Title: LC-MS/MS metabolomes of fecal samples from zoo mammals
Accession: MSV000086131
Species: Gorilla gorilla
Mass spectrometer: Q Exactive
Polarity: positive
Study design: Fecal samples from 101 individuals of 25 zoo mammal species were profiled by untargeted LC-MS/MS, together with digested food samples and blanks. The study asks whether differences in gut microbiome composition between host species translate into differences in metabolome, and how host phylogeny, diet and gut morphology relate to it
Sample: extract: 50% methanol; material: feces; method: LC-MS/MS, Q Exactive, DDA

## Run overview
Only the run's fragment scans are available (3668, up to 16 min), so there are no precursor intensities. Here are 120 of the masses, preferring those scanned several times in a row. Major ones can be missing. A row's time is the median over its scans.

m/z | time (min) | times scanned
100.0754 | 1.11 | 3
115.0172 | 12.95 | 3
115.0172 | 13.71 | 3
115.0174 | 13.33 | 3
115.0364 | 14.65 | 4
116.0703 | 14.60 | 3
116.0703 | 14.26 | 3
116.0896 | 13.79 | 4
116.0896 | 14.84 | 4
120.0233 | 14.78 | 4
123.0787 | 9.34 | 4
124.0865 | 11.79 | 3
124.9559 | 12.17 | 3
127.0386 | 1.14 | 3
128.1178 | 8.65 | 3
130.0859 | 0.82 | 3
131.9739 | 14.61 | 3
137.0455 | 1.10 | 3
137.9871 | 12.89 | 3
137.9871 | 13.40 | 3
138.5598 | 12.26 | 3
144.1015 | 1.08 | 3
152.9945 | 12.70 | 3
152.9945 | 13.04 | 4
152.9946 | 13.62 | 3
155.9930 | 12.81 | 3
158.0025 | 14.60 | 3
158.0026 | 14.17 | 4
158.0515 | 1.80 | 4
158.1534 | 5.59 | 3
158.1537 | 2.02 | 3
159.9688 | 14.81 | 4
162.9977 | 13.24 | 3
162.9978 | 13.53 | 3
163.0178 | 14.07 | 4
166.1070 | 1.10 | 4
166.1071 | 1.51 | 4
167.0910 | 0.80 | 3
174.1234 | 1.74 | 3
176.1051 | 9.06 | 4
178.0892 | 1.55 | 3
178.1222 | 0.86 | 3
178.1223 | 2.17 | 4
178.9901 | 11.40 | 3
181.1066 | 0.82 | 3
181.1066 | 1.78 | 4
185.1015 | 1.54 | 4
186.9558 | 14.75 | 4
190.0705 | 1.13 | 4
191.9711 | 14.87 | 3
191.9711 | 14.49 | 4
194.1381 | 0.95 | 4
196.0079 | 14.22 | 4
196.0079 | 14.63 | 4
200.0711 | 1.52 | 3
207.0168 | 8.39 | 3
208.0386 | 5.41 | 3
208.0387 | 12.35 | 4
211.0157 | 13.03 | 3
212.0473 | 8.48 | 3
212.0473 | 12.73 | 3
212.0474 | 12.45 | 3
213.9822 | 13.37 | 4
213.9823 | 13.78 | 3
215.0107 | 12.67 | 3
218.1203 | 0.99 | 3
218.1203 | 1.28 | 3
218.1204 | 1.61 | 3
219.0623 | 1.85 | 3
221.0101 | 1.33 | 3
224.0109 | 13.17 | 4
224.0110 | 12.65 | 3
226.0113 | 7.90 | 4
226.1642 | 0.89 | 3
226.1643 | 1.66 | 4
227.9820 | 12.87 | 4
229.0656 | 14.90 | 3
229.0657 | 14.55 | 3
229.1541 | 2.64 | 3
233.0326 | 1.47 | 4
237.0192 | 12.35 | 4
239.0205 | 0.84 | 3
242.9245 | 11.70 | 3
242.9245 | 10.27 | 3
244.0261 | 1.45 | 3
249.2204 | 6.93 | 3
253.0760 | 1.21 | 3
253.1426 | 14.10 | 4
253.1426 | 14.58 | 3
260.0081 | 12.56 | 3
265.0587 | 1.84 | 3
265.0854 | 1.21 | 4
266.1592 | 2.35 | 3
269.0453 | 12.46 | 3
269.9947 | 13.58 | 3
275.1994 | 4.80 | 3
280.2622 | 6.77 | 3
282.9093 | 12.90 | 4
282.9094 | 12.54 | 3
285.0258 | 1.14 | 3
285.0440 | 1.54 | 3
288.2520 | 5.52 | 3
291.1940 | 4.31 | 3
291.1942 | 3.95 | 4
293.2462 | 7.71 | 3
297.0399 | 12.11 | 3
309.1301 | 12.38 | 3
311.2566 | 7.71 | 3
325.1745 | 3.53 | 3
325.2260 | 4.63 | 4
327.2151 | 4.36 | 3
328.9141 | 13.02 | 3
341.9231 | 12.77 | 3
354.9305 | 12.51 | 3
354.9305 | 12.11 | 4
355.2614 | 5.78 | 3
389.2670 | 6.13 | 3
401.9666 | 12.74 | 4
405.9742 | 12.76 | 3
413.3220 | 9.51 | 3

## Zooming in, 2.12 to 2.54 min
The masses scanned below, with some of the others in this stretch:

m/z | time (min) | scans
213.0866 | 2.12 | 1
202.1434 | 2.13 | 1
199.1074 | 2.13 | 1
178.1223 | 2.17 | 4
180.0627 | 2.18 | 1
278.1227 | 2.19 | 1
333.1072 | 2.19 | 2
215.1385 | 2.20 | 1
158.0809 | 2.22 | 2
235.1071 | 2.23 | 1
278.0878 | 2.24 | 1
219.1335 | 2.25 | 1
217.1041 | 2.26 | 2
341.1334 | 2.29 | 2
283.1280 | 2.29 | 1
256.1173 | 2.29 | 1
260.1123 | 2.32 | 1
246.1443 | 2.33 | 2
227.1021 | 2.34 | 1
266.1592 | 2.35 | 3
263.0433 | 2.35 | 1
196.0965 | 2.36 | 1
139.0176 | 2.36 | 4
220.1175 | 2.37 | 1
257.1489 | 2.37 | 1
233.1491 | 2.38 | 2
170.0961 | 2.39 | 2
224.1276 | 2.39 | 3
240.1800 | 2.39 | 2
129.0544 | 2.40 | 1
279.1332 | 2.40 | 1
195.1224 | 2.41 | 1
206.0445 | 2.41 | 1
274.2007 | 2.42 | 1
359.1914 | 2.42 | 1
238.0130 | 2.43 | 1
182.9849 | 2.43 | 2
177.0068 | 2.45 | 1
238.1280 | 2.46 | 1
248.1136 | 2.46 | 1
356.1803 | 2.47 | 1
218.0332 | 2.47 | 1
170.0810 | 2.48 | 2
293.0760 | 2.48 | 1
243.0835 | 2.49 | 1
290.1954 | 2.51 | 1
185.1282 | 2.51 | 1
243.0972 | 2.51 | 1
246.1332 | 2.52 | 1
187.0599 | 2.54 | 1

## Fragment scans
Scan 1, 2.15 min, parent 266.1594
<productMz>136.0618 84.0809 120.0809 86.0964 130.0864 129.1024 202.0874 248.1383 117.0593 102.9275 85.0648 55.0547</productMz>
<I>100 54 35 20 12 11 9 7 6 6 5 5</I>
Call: Mass differences fit C6H12O6 to 86.0964. By mass alone: 136.0618 C5H6N5+, 130.0864 C6H12NO2+, 129.1024 C6H13N2O+, 120.0809 C8H10N+, 86.0964 C5H12N+, 85.0648 C5H9O+, 84.0809 C5H10N+. Often a marker: 136.0618 (protonated adenine), 120.0809 (phenylalanine immonium), 86.0964 (leucine or isoleucine immonium); isomers are possible. Tentative formulas, best first: C12H20N5O2+ 0.13.

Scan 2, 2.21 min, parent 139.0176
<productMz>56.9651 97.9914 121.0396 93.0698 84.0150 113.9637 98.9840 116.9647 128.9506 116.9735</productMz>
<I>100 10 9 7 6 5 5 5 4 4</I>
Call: Reads as calcium adduct ion (CaC4H7N2O+). (p = 0.92)

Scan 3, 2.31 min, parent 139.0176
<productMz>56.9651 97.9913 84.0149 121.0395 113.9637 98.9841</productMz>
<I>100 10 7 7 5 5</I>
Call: Reads as calcium adduct ion (CaC4H7N2O+). (p = 0.92)

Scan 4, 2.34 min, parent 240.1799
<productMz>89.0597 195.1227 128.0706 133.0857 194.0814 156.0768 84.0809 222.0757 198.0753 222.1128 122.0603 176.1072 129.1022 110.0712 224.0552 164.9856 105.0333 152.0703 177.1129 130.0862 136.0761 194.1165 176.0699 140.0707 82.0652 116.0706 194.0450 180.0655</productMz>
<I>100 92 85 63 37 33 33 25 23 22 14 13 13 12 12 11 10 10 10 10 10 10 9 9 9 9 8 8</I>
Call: The ion is C10H26NO5+. (p = 0.97). Class: Organooxygen compounds. This scan alone may not settle the call.
Fragment ions: m/z 89.0597 C4H9O2+; m/z 177.1129 C8H17O4+; m/z 195.1227 C8H19O5+ loss of C2H7N

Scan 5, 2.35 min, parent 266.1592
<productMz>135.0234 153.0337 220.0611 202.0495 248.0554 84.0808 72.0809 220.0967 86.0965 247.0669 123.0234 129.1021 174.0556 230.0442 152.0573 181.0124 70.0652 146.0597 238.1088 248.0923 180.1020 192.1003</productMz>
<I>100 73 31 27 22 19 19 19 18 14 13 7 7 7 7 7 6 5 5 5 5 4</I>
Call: Mass differences fit C6H12O6 to 86.0965. By mass alone: 129.1021 C6H13N2O+, 86.0965 C5H12N+, 84.0808 C5H10N+, 72.0809 C4H10N+, 70.0652 C4H8N+. Often a marker: 86.0965 (leucine or isoleucine immonium), 84.0808 (lysine or pipecolate immonium); isomers are possible.

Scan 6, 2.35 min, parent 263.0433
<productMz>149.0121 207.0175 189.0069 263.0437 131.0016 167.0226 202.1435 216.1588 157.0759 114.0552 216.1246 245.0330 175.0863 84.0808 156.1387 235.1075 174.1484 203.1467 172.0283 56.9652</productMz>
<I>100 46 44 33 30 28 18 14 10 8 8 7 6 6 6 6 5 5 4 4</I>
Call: Likely metal adduct ion. (p = 0.53)

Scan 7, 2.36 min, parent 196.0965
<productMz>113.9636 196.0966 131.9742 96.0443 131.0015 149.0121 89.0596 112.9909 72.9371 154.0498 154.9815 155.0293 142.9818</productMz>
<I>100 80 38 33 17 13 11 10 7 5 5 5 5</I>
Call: By mass alone: 154.0498 C7H8NO3+, 96.0443 C5H6NO+, 89.0596 C4H9O2+.

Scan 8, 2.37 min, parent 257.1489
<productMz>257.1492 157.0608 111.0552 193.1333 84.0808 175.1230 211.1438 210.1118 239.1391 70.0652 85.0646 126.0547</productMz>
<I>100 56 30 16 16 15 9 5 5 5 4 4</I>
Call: Best ion formula, uncertain: C12H21N2O4+. (p = 0.79).
Fragment ions: m/z 70.0652 C4H8N+; m/z 84.0808 C5H10N+; m/z 85.0646 C5H9O+; m/z 111.0552 C5H7N2O+; m/z 126.0547 C6H8NO2+; m/z 157.0608 C6H9N2O3+; m/z 175.1230 C11H15N2+; m/z 193.1333 C11H17N2O+ loss of CH2O2 + H2O; m/z 210.1118 C11H16NO3+ loss of CH5NO; m/z 211.1438 C11H19N2O2+ loss of CH2O2; m/z 239.1391 C12H19N2O3+ loss of H2O; m/z 257.1492 precursor

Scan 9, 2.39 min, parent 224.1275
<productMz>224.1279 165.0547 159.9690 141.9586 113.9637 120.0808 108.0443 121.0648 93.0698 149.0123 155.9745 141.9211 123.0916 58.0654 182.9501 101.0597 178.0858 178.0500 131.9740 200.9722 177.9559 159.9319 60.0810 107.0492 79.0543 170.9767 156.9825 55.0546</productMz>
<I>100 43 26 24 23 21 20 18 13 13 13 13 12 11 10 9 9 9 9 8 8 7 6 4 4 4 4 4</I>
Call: Best ion formula, uncertain: C12H18NO3+. This scan alone may not settle the call.

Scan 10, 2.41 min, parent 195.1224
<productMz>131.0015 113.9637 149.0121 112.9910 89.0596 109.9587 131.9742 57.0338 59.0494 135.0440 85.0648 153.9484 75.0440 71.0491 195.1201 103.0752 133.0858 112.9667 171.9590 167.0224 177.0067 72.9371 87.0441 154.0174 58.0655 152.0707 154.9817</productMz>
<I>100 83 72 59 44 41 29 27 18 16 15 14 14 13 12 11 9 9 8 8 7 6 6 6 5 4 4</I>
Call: Best ion formula, uncertain: C8H19O5+. Much of the strong signal is not assigned to this ion.

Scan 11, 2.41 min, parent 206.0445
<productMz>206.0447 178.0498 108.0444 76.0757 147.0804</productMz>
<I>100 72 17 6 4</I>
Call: C10H8NO4+; most likely C10H7NO4 as [M+H]+. No structure assigned. (p = 0.80). Class: Quinolines and derivatives.
Fragment ions: m/z 108.0444 C6H6NO+ loss of C4H2O3; m/z 178.0498 C9H8NO3+ loss of CO; m/z 206.0447 precursor

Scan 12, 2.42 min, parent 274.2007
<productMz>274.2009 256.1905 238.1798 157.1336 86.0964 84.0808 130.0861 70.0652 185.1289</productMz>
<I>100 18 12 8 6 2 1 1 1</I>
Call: C14H28NO4+; most likely C14H27NO4 as [M+H]+. No structure assigned. (p = 0.85).
Fragment ions: m/z 70.0652 C4H8N+; m/z 84.0808 C5H10N+; m/z 86.0964 C5H12N+; m/z 130.0861 C6H12NO2+; m/z 238.1798 C14H24NO2+ loss of 2 H2O; m/z 256.1905 C14H26NO3+ loss of H2O; m/z 274.2009 precursor

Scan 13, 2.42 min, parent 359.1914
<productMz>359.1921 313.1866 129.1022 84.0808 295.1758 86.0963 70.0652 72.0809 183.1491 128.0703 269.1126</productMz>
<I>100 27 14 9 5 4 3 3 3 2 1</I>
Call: C15H27N4O6+; most likely C15H26N4O6 as [M+H]+. No structure assigned. (p = 0.85). Class: Carboxylic acids and derivatives. This scan alone may not settle the call.
Fragment ions: m/z 70.0652 C4H8N+; m/z 72.0809 C4H10N+; m/z 84.0808 C5H10N+; m/z 86.0963 C5H12N+; m/z 128.0703 C6H10NO2+; m/z 129.1022 C6H13N2O+; m/z 183.1491 C10H19N2O+; m/z 269.1126 C12H17N2O5+ loss of C3H10N2O; m/z 295.1758 C14H23N4O3+ loss of CH2O2 + H2O; m/z 313.1866 C14H25N4O4+ loss of CH2O2; m/z 359.1921 precursor
Possible structures for C15H26N4O6 [M+H]+ (probability): 0.08 CC(C)CC(NC(=O)CN)C(=O)N1CC(O)CC1C(=O)NCC(=O)O (in silico); 0.03 CCC(C)C(NC(=O)CN)C(=O)N1CC(O)CC1C(=O)NCC(=O)O (in silico); 0.89 none of these

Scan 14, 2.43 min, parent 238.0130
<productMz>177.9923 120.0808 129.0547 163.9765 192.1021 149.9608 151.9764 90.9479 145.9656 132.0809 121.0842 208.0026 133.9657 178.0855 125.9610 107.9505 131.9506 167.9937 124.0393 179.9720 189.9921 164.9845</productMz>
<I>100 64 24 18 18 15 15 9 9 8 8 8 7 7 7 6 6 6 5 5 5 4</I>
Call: Likely inorganic or metal-containing ion. (p = 0.80)

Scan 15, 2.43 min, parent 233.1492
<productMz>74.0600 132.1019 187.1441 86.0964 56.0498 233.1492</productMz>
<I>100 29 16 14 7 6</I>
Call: C10H21N2O4+; most likely C10H20N2O4 as [M+H]+. No structure assigned. (p = 0.99). Class: Carboxylic acids and derivatives.
Fragment ions: m/z 56.0498 C3H6N+; m/z 74.0600 C3H8NO+; m/z 86.0964 C5H12N+; m/z 132.1019 C6H14NO2+; m/z 187.1441 C9H19N2O2+ loss of CH2O2; m/z 233.1492 precursor

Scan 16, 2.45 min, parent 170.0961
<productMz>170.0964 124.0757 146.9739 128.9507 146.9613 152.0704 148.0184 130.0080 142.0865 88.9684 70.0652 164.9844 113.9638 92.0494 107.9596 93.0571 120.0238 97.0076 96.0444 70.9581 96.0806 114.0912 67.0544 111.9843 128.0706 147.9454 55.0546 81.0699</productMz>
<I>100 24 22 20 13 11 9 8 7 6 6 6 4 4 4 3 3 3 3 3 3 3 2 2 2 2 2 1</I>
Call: Best ion formula, uncertain: C12H12N+.

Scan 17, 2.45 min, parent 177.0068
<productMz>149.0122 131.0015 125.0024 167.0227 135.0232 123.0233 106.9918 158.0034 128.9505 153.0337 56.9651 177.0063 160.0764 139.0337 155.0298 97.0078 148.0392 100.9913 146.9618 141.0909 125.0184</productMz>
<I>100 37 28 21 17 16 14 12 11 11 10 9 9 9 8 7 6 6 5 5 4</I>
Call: Reads as calcium adduct ion (CaC5H8NO2Na+). (p = 0.93)

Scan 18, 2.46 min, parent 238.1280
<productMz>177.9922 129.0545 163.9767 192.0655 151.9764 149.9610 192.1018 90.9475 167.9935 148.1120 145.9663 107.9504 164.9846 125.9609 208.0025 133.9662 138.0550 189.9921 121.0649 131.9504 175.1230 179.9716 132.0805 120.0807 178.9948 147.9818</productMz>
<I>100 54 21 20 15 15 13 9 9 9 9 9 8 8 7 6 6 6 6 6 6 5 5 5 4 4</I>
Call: Best ion formula, uncertain: C9H20NO6+. Another ion of the same compound would help confirm this. Much of the strong signal is not assigned to this ion.

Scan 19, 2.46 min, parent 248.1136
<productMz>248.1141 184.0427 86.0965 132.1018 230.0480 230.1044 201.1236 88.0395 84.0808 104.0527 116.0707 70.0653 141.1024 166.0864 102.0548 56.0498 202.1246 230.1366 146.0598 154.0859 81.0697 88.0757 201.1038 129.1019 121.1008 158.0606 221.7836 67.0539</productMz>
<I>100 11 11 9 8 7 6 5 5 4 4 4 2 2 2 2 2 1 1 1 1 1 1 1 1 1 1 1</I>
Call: Best ion formula, uncertain: C10H19N2O3S+. What was isolated is the M+1 isotope of that ion. (p = 0.65)

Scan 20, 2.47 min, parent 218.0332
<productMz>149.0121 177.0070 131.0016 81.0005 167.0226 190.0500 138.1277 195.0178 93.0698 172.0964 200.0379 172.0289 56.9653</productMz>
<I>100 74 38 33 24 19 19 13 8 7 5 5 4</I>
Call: Likely metal adduct ion. (p = 0.84)

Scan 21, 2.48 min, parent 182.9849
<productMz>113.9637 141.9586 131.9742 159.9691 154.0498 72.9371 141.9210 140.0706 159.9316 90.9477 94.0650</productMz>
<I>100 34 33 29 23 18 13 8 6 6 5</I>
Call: Likely inorganic or metal-containing ion. (p = 0.80)

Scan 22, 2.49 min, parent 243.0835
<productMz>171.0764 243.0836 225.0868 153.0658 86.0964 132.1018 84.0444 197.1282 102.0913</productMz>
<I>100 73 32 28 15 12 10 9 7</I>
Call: By mass alone: 171.0764 C7H11N2O3+, 153.0658 C7H9N2O2+, 84.0444 C4H6NO+.

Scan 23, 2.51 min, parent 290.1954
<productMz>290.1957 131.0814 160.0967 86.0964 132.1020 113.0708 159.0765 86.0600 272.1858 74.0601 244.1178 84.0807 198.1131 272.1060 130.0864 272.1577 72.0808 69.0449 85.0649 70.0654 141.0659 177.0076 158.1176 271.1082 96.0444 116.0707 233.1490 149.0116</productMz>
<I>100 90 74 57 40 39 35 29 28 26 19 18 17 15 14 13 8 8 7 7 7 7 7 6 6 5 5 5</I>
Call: Best ion formula, uncertain: C14H28NO5+. This spectrum alone may not be enough to confirm it. (p = 0.67).
Fragment ions: m/z 70.0654 C4H8N+; m/z 72.0808 C4H10N+; m/z 74.0601 C3H8NO+; m/z 84.0807 C5H10N+; m/z 85.0649 C5H9O+; m/z 86.0600 C4H8NO+; m/z 86.0964 C5H12N+; m/z 96.0444 C5H6NO+; m/z 116.0707 C5H10NO2+; m/z 130.0864 C6H12NO2+; m/z 132.1020 C6H14NO2+; m/z 158.1176 C8H16NO2+; m/z 160.0967 C7H14NO3+; m/z 272.1858 C14H26NO4+ loss of H2O; m/z 290.1957 precursor

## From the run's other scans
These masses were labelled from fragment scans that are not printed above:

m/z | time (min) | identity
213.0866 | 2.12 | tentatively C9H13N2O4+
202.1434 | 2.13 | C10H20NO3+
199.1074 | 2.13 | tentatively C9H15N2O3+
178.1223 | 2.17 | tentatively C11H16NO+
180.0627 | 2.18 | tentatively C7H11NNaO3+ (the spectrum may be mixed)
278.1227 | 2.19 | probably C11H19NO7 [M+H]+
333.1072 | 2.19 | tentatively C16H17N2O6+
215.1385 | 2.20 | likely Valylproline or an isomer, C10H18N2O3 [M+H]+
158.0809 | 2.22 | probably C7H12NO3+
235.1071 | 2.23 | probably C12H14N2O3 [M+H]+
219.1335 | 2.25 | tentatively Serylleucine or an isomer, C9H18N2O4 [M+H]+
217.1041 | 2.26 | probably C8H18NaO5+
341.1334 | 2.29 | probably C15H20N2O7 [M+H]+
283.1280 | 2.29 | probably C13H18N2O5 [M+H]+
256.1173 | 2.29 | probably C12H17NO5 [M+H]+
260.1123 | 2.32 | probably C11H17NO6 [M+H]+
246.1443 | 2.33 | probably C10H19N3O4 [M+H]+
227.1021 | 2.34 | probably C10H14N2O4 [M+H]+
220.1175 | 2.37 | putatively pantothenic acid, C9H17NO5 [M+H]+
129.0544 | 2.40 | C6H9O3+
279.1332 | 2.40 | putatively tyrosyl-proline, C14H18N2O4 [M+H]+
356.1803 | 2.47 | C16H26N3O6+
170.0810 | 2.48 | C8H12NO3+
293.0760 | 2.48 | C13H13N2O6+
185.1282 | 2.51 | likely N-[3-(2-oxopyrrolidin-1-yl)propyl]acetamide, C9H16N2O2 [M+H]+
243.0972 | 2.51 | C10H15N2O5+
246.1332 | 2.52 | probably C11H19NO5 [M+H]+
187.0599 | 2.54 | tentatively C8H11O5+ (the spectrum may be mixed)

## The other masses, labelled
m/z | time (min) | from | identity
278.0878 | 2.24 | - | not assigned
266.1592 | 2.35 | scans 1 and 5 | not assigned
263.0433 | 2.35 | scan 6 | probably a metal adduct ion
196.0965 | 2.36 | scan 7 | not assigned
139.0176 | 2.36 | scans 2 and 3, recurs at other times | probably a calcium adduct ion (perhaps background, or a peak's tail)
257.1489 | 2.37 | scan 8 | tentatively C12H21N2O4+
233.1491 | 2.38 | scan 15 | probably C10H20N2O4 [M+H]+
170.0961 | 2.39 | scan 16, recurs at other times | tentatively C12H12N+ (perhaps background, or a peak's tail)
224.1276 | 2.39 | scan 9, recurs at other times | tentatively C12H18NO3+ (perhaps background, or a peak's tail)
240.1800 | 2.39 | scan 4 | probably C10H26NO5+, in a PEG-type series, so probably a contaminant
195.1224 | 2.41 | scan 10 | tentatively C8H19O5+ (the spectrum may be mixed)
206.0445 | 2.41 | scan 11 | probably C10H7NO4 [M+H]+
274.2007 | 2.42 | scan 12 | probably C14H27NO4 [M+H]+
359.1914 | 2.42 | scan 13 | probably C15H26N4O6 [M+H]+
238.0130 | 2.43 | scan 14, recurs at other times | probably an inorganic or metal-containing ion (perhaps background, or a peak's tail)
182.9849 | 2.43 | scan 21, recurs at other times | probably an inorganic or metal-containing ion (perhaps background, or a peak's tail)
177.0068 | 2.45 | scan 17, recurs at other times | probably a calcium adduct ion (perhaps background, or a peak's tail)
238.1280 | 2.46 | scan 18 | tentatively C9H20NO6+ (the spectrum may be mixed)
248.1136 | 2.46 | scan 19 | perhaps an isotope peak of C10H19N2O3S+
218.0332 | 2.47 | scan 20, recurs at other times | probably a metal adduct ion (perhaps background, or a peak's tail)
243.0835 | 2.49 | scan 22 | not assigned
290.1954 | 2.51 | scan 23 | tentatively C14H28NO5+